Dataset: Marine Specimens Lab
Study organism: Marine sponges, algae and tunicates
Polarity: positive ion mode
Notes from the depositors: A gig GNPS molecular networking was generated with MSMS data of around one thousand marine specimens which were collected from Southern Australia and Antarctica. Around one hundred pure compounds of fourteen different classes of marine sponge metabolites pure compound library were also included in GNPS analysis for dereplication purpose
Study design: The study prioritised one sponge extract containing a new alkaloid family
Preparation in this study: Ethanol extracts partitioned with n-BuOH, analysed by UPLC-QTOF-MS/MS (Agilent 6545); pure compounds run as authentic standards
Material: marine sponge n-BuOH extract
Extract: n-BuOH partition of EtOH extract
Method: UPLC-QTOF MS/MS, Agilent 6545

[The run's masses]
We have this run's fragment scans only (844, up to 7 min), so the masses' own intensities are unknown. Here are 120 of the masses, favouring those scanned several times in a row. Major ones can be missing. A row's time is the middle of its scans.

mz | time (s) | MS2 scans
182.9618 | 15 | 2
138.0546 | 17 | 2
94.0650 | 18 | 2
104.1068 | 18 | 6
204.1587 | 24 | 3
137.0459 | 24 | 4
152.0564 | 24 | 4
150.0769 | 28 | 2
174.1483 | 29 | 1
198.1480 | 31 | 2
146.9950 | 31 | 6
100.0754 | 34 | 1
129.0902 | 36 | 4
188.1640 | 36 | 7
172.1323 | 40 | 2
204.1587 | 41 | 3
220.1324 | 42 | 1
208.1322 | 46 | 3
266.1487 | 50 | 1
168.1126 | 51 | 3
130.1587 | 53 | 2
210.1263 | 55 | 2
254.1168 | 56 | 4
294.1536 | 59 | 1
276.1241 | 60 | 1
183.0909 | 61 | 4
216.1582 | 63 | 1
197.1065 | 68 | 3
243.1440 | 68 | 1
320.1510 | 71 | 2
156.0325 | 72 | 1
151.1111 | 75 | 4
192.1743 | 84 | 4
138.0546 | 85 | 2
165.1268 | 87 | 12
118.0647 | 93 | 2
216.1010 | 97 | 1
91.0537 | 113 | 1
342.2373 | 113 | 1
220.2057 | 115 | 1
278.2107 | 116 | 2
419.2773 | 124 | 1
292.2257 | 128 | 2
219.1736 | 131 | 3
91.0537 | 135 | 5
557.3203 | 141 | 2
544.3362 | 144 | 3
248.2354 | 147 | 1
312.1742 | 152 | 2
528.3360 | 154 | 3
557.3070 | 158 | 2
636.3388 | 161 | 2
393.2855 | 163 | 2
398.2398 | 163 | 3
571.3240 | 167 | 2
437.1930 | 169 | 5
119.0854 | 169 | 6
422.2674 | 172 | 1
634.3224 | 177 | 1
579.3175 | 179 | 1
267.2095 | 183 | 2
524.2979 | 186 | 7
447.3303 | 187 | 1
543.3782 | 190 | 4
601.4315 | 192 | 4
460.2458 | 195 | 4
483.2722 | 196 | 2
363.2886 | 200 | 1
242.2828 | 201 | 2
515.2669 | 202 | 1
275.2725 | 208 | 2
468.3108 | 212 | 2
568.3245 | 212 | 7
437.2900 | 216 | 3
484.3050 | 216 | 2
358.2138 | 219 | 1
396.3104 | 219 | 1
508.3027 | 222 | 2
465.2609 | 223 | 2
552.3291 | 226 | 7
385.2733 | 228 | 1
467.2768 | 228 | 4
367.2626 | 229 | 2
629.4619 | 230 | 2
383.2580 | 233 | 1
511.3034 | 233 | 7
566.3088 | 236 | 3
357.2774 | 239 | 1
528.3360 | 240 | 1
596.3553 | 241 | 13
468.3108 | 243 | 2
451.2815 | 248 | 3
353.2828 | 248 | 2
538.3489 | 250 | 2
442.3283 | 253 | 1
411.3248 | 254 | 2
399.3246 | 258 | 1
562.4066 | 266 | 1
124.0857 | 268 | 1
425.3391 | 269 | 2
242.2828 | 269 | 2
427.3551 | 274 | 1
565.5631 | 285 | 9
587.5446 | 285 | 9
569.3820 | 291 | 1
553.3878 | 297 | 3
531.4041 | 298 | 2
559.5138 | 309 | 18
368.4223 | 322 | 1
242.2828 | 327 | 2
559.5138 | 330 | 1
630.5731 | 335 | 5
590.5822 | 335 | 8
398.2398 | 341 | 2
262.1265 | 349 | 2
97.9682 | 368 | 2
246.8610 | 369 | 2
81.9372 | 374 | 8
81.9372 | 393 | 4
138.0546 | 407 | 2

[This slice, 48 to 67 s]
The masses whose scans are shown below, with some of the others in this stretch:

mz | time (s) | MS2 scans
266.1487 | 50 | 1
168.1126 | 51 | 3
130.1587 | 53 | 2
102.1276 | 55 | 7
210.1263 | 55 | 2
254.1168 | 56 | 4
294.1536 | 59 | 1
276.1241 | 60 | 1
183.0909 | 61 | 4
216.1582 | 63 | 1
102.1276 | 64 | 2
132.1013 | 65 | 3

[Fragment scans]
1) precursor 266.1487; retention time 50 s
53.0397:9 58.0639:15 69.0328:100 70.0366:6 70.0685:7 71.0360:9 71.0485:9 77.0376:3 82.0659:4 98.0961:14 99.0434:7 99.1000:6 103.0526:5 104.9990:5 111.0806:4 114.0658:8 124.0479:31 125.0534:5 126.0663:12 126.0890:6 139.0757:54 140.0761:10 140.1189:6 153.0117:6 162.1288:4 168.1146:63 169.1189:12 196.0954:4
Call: Low-mass fragments fit 98.0961 C6H12N+, 58.0639 C3H8N+, 53.0397 C4H5+. Candidate ion formulas, none certain: C13H20N3O3+, score 0.43.

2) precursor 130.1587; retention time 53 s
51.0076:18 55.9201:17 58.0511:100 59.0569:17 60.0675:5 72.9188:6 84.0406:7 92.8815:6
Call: Best ion formula, uncertain: C8H20N+. Some main peaks are unassigned, so the spectrum may be mixed.

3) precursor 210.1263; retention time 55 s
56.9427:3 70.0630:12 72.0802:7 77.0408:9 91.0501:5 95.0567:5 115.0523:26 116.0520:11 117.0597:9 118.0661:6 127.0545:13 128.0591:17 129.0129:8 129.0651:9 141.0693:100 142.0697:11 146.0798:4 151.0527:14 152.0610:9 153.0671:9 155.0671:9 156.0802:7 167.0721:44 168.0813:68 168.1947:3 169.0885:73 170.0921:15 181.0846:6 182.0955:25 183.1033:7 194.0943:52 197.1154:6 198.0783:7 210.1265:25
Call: Composition C15H16N+; not identified further. Estimated probability 1.00.
Assigned peaks:
  72.0802: C4H10N+
  118.0661: C8H8N+ (loss of C7H8)
  127.0545: C10H7+ (loss of C5H9N)
  141.0693: C11H9+ (loss of C4H7N)
  151.0527: C12H7+ (loss of C3H9N)
  156.0802: C11H10N+ (loss of C4H6)
  168.0813: C12H10N+ (loss of C3H6)
  182.0955: C13H12N+ (loss of C2H4)
  210.1265: C15H16N+ (precursor)
Chance of each structure for C15H15N [M+H]+:
  Centanafadine, c1ccc2cc(C34CNCC3C4)ccc2c1 (35%)
  not listed (65%)

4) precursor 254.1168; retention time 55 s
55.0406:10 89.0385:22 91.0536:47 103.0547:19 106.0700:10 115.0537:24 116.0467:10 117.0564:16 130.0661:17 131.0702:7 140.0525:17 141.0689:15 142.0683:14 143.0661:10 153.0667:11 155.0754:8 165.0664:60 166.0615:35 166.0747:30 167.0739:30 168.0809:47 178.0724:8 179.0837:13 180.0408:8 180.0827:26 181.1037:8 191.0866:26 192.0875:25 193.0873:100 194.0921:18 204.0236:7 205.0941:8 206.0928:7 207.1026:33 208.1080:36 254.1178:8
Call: C16H16NO2+; most likely C16H15NO2 as [M+H]+. No structure assigned. Estimated probability 0.93.
Assigned peaks:
  89.0385: C7H5+
  91.0536: C7H7+
  103.0547: C8H7+
  115.0537: C9H7+
  130.0661: C9H8N+
  141.0689: C11H9+
  168.0809: C12H10N+ (loss of C4H6O2)
  179.0837: C14H11+ (loss of C2H5NO2)
  191.0866: C15H11+ (loss of CH5NO2)
  254.1178: C16H16NO2+ (precursor)

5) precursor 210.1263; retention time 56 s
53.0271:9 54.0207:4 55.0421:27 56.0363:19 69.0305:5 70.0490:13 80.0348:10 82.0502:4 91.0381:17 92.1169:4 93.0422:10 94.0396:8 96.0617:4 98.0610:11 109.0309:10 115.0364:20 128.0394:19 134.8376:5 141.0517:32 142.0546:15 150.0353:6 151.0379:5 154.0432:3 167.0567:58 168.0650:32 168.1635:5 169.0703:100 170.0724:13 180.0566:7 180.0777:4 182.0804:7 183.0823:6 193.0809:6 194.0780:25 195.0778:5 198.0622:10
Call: Composition C15H16N+; not identified further. A better scan would help confirm this. Some main peaks are unassigned, so the spectrum may be mixed.

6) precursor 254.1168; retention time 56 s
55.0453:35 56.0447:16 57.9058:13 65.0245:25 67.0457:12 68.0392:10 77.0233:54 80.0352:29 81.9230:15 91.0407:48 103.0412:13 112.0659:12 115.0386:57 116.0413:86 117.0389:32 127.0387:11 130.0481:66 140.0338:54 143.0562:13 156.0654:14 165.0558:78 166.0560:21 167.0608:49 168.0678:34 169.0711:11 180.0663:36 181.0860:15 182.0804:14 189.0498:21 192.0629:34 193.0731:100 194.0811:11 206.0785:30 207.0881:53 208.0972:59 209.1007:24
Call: Composition C16H16NO2+; not identified further. A better scan would help confirm this. Some main peaks are unassigned, so the spectrum may be mixed.

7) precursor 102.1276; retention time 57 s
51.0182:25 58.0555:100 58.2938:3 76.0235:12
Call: Composition C6H16N+; not identified further. Some main peaks are unassigned, so the spectrum may be mixed.

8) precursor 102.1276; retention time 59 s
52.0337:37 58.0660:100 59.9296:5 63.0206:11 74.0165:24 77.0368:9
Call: C6H16N+; most likely C6H15N as [M+H]+. No structure assigned. Estimated probability 0.97. Class: Organonitrogen compounds.
Assigned peaks:
  58.0660: C3H8N+ (loss of C3H8)
Chance of each structure for C6H15N [M+H]+:
  Triethylamine, CCN(CC)CC (43%)
  1,3-Dimethylbutylamine, CC(C)CC(C)N (9%)
  N,N-dimethylbutylamine, CCCCN(C)C (6%)
  not listed (42%)

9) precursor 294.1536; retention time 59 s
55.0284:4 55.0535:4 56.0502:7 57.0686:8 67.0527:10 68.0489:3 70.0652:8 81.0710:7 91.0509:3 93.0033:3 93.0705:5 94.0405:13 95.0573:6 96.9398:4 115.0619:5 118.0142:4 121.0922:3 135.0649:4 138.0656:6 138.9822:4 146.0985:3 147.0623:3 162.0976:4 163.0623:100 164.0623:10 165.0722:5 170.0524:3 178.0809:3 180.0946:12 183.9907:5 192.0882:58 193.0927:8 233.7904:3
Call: Low-mass fragments fit 93.0705 C7H9+, 81.0710 C6H9+, 70.0652 C4H8N+, 57.0686 C4H9+, 56.0502 C3H6N+.

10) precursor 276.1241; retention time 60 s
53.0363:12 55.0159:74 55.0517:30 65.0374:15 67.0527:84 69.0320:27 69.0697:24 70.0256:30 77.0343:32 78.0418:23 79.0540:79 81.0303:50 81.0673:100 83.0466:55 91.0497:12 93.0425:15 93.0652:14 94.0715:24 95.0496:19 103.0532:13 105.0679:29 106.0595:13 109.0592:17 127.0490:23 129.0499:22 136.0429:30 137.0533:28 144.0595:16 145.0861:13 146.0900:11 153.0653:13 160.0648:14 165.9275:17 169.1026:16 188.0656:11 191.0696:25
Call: Low-mass fragments fit 69.0697 C5H9+.

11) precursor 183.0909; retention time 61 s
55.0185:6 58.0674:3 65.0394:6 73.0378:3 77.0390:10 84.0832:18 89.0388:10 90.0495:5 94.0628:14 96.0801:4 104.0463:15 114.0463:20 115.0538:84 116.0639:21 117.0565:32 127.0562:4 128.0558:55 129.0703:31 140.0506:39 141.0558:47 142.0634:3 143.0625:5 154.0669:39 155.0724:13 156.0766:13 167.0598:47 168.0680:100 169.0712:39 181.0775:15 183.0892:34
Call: C12H11N2+; most likely C12H10N2 as [M+H]+. No structure assigned. Estimated probability 0.98. Class: Harmala alkaloids.
Assigned peaks:
  65.0394: C5H5+
  77.0390: C6H5+
  89.0388: C7H5+ (loss of C5H6N2)
  115.0538: C9H7+ (loss of C3H4N2)
  129.0703: C10H9+ (loss of C2H2N2)
  140.0506: C10H6N+ (loss of C2H5N)
  167.0598: C11H7N2+ (loss of CH4)
Chance of each structure for C12H10N2 [M+H]+:
  Harman, Cc1nccc2c1[nH]c1ccccc12 (32%)
  not listed (68%)

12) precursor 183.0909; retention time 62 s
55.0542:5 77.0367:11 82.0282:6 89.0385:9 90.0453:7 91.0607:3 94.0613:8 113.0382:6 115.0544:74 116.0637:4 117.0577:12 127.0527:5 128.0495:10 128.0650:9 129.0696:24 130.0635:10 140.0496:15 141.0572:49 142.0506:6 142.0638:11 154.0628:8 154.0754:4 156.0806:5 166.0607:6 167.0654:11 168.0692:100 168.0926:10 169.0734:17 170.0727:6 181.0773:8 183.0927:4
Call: C12H11N2+; most likely C12H10N2 as [M+H]+. No structure assigned. Estimated probability 0.97. Class: Harmala alkaloids.
Assigned peaks:
  55.0542: C4H7+
  89.0385: C7H5+ (loss of C5H6N2)
  113.0382: C9H5+ (loss of C3H6N2)
  115.0544: C9H7+ (loss of C3H4N2)
  127.0527: C10H7+ (loss of C2H4N2)
  128.0495: C9H6N+ (loss of C3H5N)
  129.0696: C10H9+ (loss of C2H2N2)
  130.0635: C9H8N+ (loss of C3H3N)
  140.0496: C10H6N+ (loss of C2H5N)
  142.0638: C10H8N+ (loss of C2H3N)
  156.0806: C11H10N+ (loss of HCN)
  183.0927: C12H11N2+ (precursor)
Chance of each structure for C12H10N2 [M+H]+:
  Harman, Cc1nccc2c1[nH]c1ccccc12 (32%)
  not listed (68%)

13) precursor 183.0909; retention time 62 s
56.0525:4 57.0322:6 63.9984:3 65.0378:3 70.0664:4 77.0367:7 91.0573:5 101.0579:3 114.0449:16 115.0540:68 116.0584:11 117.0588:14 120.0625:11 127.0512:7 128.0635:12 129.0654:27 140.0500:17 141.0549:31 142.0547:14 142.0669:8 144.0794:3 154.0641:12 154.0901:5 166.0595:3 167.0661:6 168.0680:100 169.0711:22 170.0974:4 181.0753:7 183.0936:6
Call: Likely Harman, Cc1nccc2c1[nH]c1ccccc12 (C12H10N2, [M+H]+). Estimated probability 0.76. Class: Harmala alkaloids. A better scan would help confirm this.
Assigned peaks:
  115.0540: C9H7+ (loss of C3H4N2)
  140.0500: C10H6N+ (loss of C2H5N)
  154.0641: C11H8N+ (loss of CH3N)
  183.0936: C12H11N2+ (precursor)
Chance of each structure for C12H10N2 [M+H]+:
  Harman, Cc1nccc2c1[nH]c1ccccc12 (76%)
  not listed (24%)

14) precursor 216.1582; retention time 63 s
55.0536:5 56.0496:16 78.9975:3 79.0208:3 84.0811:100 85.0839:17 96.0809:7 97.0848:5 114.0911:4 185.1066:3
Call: C11H22NO3+; most likely C11H21NO3 as [M+H]+. No structure assigned. Estimated probability 0.89.
Assigned peaks:
  55.0536: C4H7+
  56.0496: C3H6N+
  84.0811: C5H10N+
  96.0809: C6H10N+

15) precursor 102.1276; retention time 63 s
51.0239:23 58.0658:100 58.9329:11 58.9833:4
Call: C6H16N+; most likely C6H15N as [M+H]+. No structure assigned. Estimated probability 0.97. Class: Organonitrogen compounds.
Assigned peaks:
  58.0658: C3H8N+ (loss of C3H8)
Chance of each structure for C6H15N [M+H]+:
  Triethylamine, CCN(CC)CC (38%)
  Dipropylamine, CCCNCCC (9%)
  1,3-Dimethylbutylamine, CC(C)CC(C)N (9%)
  N,N-dimethylbutylamine, CCCCN(C)C (7%)
  not listed (37%)

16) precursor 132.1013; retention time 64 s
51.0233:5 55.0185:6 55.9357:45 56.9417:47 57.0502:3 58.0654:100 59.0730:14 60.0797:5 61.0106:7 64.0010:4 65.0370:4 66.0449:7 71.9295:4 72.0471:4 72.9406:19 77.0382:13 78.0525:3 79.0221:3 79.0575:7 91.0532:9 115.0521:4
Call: C6H14NO2+; most likely C6H13NO2 as [M+H]+. No structure assigned. Some main peaks are unassigned, so the spectrum may be mixed.

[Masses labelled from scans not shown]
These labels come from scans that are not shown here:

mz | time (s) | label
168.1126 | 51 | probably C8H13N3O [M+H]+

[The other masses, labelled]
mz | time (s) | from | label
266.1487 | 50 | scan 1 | no label
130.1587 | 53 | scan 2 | tentatively C8H20N+ (the spectrum may be mixed)
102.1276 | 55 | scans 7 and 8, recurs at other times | probably C6H15N [M+H]+ (perhaps background, or a peak's tail)
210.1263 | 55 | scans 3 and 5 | C15H16N+
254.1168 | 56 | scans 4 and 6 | probably C16H15NO2 [M+H]+
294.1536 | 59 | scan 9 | no label
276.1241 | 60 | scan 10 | no label
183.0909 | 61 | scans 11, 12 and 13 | likely Harman, C12H10N2 [M+H]+
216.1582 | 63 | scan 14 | probably C11H21NO3 [M+H]+
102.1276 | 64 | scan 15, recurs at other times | probably C6H15N [M+H]+ (perhaps background, or a peak's tail)
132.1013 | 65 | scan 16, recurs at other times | probably C6H13NO2 [M+H]+ (the spectrum may be mixed) (perhaps background, or a peak's tail)